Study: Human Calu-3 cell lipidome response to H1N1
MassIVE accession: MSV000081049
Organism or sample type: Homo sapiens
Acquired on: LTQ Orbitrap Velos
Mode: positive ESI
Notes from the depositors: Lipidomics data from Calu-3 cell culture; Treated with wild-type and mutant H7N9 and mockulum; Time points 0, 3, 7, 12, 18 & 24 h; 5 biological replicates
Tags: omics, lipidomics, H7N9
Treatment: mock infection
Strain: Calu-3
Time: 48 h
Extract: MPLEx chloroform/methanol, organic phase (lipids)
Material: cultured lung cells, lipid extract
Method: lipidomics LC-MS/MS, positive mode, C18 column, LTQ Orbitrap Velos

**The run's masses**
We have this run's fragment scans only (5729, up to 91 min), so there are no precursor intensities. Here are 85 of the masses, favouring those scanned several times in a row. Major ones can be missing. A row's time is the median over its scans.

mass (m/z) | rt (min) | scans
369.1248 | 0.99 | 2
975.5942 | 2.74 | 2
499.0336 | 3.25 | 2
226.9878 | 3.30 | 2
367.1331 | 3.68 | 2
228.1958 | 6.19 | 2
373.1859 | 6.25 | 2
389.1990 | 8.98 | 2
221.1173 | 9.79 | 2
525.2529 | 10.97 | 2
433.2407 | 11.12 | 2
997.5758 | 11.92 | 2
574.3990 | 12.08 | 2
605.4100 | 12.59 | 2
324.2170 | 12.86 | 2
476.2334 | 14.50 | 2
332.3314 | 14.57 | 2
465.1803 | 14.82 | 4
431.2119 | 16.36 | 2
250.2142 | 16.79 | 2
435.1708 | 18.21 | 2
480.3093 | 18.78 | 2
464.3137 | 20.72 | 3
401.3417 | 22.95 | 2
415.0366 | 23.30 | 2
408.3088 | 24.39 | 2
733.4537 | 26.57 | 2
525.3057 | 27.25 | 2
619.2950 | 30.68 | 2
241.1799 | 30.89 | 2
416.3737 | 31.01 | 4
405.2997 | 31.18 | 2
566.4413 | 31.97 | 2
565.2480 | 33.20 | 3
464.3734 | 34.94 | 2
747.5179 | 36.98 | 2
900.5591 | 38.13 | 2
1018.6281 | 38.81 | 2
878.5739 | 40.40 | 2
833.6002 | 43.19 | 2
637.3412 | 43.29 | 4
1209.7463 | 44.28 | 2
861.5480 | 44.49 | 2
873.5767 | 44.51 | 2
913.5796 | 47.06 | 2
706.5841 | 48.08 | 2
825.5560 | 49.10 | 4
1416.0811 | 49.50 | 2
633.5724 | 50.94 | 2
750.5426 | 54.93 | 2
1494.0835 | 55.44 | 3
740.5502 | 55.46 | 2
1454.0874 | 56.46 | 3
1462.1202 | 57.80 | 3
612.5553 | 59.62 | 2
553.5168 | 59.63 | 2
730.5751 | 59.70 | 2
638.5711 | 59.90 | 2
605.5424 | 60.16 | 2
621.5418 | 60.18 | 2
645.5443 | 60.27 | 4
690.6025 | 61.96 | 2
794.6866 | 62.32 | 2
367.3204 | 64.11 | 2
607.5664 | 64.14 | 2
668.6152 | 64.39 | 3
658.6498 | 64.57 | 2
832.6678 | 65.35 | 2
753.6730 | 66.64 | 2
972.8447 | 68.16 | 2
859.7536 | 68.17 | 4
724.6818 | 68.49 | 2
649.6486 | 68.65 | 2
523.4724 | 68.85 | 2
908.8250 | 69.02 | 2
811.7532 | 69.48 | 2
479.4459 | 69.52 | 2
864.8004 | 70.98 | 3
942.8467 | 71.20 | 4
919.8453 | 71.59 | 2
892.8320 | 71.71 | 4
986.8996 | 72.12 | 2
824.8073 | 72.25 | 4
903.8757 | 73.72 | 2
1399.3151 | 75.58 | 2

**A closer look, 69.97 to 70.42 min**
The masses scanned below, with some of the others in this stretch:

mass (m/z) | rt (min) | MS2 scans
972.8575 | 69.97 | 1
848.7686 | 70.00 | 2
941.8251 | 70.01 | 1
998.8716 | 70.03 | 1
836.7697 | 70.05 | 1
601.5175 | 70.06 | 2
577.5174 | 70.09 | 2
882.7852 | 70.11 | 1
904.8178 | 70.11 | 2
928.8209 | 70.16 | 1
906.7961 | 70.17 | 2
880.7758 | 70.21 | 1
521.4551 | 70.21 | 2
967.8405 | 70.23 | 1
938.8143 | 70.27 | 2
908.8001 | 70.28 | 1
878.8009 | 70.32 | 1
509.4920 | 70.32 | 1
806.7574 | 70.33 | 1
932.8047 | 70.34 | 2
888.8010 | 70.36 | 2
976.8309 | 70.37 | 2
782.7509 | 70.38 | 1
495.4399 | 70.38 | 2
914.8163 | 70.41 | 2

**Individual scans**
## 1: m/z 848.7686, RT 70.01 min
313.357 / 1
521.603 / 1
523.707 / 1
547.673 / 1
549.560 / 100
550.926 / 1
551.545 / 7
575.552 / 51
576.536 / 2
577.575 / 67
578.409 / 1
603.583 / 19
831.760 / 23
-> Ion formula probably C53H102NO6+. A better scan would help confirm this.

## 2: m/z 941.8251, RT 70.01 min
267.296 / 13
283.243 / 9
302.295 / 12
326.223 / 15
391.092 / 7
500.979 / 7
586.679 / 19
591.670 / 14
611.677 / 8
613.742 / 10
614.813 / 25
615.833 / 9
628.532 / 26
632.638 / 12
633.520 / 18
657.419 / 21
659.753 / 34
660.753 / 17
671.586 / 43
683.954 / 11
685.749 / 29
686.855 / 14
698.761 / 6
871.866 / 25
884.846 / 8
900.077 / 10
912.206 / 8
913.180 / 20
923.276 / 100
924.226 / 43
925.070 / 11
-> Ion formula probably C59H109N2O6+. This ion alone may not settle the call.

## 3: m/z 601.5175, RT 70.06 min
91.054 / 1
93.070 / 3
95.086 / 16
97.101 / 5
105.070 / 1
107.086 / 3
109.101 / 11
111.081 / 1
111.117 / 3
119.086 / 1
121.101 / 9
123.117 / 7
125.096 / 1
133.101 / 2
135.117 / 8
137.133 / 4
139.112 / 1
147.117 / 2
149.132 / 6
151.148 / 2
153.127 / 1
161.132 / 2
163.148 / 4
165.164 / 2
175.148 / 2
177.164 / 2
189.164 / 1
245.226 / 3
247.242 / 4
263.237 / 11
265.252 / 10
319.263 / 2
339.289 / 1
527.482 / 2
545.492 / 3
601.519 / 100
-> Likely formula C39H70O5 ([M+H-H2O]+, ion C39H69O4+). Confidence 0.90.
Peak formulas, by exact mass: 601.519 C39H69O4+ precursor; 545.492 C36H65O3+ loss of C3H4O; 527.482 C36H63O2+ loss of C3H6O2; 339.289 C21H39O3+; 319.263 C21H35O2+; 265.252 C18H33O+; 263.237 C18H31O+; 247.242 C18H31+; 245.226 C18H29+; 189.164 C14H21+; 177.164 C13H21+; 175.148 C13H19+; 165.164 C12H21+; 163.148 C12H19+; 161.132 C12H17+; 153.127 C10H17O+; 151.148 C11H19+; 149.132 C11H17+; 147.117 C11H15+; 139.112 C9H15O+; 137.133 C10H17+; 135.117 C10H15+; 133.101 C10H13+; 125.096 C8H13O+; 123.117 C9H15+; 121.101 C9H13+; 119.086 C9H11+; 111.117 C8H15+; 111.081 C7H11O+; 109.101 C8H13+; 107.086 C8H11+; 105.070 C8H9+; 97.101 C7H13+; 95.086 C7H11+; 93.070 C7H9+; 91.054 C7H7+

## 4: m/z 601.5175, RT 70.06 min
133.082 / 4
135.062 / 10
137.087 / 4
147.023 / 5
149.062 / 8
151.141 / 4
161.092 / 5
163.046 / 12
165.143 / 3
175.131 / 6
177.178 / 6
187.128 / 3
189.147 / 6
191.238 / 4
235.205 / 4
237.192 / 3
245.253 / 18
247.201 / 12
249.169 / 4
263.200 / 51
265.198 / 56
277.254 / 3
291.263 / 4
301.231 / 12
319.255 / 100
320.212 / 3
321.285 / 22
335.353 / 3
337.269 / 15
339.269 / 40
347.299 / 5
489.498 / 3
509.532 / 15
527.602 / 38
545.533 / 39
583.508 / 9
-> Ion formula probably C39H69O4+. A better scan would help confirm this.

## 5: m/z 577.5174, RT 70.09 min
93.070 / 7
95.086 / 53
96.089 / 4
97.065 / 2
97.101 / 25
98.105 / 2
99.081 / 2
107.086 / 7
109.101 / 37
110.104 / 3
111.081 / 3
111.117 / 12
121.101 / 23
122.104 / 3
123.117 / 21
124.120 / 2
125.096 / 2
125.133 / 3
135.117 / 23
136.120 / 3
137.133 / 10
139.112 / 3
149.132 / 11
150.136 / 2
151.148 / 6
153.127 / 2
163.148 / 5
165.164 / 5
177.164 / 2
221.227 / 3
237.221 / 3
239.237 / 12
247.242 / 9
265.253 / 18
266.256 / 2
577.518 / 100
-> The ion is C37H69O4+. Confidence 1.00. Class: Glycerolipids.
Peak formulas, by exact mass: 577.518 C37H69O4+ precursor; 265.253 C18H33O+; 247.242 C18H31+; 239.237 C16H31O+; 237.221 C16H29O+; 221.227 C16H29+; 177.164 C13H21+; 165.164 C12H21+; 163.148 C12H19+; 153.127 C10H17O+; 151.148 C11H19+; 149.132 C11H17+; 139.112 C9H15O+; 137.133 C10H17+; 135.117 C10H15+; 125.133 C9H17+; 123.117 C9H15+; 121.101 C9H13+; 111.117 C8H15+; 111.081 C7H11O+; 109.101 C8H13+; 107.086 C8H11+; 99.081 C6H11O+; 97.101 C7H13+; 95.086 C7H11+; 93.070 C7H9+

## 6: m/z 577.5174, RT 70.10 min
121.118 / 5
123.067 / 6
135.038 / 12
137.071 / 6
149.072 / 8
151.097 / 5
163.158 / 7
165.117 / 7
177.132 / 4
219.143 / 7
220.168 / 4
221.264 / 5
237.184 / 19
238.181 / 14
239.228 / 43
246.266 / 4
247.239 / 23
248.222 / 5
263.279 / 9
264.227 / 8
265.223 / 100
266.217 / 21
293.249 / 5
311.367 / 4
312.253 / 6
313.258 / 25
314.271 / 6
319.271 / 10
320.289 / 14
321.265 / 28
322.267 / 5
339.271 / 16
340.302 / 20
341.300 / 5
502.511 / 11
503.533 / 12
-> The ion is C37H69O4+. A better scan would help confirm this.

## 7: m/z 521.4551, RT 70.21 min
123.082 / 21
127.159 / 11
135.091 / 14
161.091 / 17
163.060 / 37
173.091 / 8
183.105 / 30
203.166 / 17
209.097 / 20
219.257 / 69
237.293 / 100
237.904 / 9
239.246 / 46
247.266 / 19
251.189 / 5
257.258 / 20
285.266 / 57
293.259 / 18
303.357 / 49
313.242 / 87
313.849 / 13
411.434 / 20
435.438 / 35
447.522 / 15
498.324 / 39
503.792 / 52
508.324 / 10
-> The ion is C33H61O4+. A better scan would help confirm this.

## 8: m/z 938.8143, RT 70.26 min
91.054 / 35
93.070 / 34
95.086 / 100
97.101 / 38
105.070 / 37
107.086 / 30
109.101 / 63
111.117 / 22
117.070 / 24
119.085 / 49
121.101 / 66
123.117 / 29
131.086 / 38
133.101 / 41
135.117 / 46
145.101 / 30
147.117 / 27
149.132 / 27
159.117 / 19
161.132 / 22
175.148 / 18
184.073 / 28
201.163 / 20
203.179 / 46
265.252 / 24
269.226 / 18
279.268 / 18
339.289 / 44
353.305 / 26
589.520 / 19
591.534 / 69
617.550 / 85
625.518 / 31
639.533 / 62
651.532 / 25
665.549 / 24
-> triacylglycerol; TG 57:6; C60H104O6; [M+NH4]+.
Peak formulas, by exact mass: 665.549 C44H73O4+; 651.532 C43H71O4+; 639.533 C42H71O4+; 625.518 C41H69O4+; 617.550 C40H73O4+; 591.534 C38H71O4+; 589.520 C38H69O4+; 353.305 C22H41O3+; 339.289 C21H39O3+; 279.268 C19H35O+; 269.226 C20H29+; 265.252 C18H33O+; 203.179 C15H23+; 201.163 C15H21+; 175.148 C13H19+; 161.132 C12H17+; 159.117 C12H15+; 149.132 C11H17+; 147.117 C11H15+; 145.101 C11H13+; 135.117 C10H15+; 133.101 C10H13+; 131.086 C10H11+; 123.117 C9H15+; 121.101 C9H13+; 119.085 C9H11+; 117.070 C9H9+; 111.117 C8H15+; 109.101 C8H13+; 107.086 C8H11+; 105.070 C8H9+; 97.101 C7H13+; 95.086 C7H11+; 93.070 C7H9+; 91.054 C7H7+

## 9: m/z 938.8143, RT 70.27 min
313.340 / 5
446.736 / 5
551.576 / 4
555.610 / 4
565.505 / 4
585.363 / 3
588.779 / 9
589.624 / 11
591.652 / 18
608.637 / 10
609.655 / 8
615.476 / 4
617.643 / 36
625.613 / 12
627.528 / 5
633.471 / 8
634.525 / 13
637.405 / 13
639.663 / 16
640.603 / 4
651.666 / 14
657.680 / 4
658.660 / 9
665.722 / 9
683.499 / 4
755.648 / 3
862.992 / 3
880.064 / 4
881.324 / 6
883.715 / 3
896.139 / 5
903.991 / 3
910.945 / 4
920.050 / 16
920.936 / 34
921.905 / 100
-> Ion formula probably C60H108NO6+.

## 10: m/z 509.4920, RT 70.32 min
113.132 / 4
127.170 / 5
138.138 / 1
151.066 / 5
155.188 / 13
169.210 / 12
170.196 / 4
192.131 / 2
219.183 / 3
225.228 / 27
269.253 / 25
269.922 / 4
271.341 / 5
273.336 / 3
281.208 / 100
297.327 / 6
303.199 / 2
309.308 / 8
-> Ion formula probably C33H65O3+. A better scan would help confirm this. Much of the strong signal is not assigned to this ion.

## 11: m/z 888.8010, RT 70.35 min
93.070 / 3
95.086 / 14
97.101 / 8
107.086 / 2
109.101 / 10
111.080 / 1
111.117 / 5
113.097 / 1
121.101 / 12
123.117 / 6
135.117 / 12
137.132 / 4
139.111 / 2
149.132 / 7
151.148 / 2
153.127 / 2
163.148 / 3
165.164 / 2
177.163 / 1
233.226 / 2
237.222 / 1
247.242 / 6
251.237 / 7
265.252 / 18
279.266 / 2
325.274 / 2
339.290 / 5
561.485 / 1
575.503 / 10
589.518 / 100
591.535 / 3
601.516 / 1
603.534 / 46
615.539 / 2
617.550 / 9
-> Lipid: TG 53:3 (C56H102O6, [M+NH4]+).
Peak formulas, by exact mass: 617.550 C40H73O4+; 603.534 C39H71O4+; 589.518 C38H69O4+; 575.503 C37H67O4+; 339.290 C21H39O3+; 265.252 C18H33O+; 251.237 C17H31O+; 247.242 C18H31+; 149.132 C11H17+; 135.117 C10H15+; 123.117 C9H15+; 121.101 C9H13+; 111.117 C8H15+; 109.101 C8H13+; 97.101 C7H13+; 95.086 C7H11+

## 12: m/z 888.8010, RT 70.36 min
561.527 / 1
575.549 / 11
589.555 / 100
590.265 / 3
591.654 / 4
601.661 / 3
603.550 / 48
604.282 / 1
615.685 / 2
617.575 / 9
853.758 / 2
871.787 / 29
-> Ion formula probably C56H106NO6+.
Peak formulas, by exact mass: 589.555 C39H73O3+

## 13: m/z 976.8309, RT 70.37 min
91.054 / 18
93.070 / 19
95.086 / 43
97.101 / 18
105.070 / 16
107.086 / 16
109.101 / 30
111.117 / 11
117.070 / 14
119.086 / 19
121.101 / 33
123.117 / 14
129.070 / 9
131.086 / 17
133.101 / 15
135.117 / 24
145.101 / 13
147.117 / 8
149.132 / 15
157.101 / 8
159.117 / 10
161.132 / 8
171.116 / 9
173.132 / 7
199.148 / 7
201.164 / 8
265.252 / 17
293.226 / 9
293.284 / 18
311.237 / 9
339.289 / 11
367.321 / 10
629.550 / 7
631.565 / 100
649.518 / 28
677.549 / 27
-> [M+NH4]+ of TG 60:8, C63H106O6 (rule-based lipid annotation).
Peak formulas, by exact mass: 677.549 C45H73O4+; 649.518 C43H69O4+; 631.565 C41H75O4+; 629.550 C41H73O4+; 367.321 C23H43O3+; 339.289 C21H39O3+; 311.237 C22H31O+; 293.284 C20H37O+; 293.226 C22H29+; 265.252 C18H33O+; 201.164 C15H21+; 199.148 C15H19+; 173.132 C13H17+; 171.116 C13H15+; 161.132 C12H17+; 159.117 C12H15+; 157.101 C12H13+; 149.132 C11H17+; 147.117 C11H15+; 145.101 C11H13+; 135.117 C10H15+; 133.101 C10H13+; 131.086 C10H11+; 129.070 C10H9+; 123.117 C9H15+; 121.101 C9H13+; 119.086 C9H11+; 117.070 C9H9+; 111.117 C8H15+; 109.101 C8H13+; 107.086 C8H11+; 105.070 C8H9+; 97.101 C7H13+; 95.086 C7H11+; 93.070 C7H9+; 91.054 C7H7+

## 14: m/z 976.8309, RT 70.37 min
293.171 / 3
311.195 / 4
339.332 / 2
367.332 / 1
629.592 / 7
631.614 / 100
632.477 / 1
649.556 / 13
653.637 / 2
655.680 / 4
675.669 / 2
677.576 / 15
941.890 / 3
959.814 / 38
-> The ion is C63H110NO6+. A better scan would help confirm this.

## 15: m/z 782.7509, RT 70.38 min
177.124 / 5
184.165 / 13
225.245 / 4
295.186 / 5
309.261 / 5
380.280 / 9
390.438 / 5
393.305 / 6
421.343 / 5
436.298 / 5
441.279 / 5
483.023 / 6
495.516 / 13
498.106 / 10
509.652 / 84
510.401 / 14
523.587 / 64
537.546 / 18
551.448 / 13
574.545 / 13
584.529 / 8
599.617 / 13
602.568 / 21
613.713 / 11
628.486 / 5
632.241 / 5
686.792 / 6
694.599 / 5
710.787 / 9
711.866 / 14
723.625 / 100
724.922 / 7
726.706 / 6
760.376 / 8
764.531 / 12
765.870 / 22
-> Ion formula probably C49H98NO5+. The selected precursor is its M+2 isotope peak.

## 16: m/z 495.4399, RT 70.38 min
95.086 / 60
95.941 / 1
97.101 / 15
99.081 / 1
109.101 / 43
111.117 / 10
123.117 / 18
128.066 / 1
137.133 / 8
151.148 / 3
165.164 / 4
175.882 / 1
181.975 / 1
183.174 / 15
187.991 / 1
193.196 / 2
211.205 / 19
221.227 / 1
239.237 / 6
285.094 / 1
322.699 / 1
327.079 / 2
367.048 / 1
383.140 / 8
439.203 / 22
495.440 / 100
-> Ion formula probably C31H59O4+.
Peak formulas, by exact mass: 495.440 C31H59O4+ precursor; 239.237 C16H31O+; 211.205 C14H27O+; 183.174 C12H23O+; 165.164 C12H21+; 151.148 C11H19+; 137.133 C10H17+; 123.117 C9H15+; 111.117 C8H15+; 109.101 C8H13+; 97.101 C7H13+; 95.086 C7H11+

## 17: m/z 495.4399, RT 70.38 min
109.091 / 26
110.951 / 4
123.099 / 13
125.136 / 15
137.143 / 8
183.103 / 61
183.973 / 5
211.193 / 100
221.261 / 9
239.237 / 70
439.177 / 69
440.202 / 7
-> The ion is C31H59O4+. A better scan would help confirm this.

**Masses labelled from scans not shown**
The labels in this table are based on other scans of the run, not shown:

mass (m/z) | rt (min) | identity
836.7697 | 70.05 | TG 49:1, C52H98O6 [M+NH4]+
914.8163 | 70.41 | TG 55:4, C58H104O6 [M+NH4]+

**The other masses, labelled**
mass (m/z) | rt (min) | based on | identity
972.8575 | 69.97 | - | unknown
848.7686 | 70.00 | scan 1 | tentatively C53H102NO6+
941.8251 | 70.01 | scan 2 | tentatively C59H109N2O6+
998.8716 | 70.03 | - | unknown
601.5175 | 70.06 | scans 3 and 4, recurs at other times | probably C39H70O5 [M+H-H2O]+ (perhaps background, or a peak's tail)
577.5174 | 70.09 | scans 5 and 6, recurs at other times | C37H69O4+ (perhaps background, or a peak's tail)
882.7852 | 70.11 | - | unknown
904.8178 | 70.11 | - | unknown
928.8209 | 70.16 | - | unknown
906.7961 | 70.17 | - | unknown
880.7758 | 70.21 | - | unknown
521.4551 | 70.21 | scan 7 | probably C33H61O4+
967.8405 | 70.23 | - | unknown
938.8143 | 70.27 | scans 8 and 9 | TG 57:6, C60H104O6 [M+NH4]+
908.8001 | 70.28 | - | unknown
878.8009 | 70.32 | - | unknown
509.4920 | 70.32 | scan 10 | tentatively C33H65O3+ (the spectrum may be mixed)
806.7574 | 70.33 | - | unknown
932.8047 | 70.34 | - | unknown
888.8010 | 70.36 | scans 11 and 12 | TG 53:3, C56H102O6 [M+NH4]+
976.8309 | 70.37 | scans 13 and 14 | TG 60:8, C63H106O6 [M+NH4]+
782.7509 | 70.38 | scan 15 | perhaps an isotope peak of C49H98NO5+
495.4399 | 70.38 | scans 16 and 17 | tentatively C31H59O4+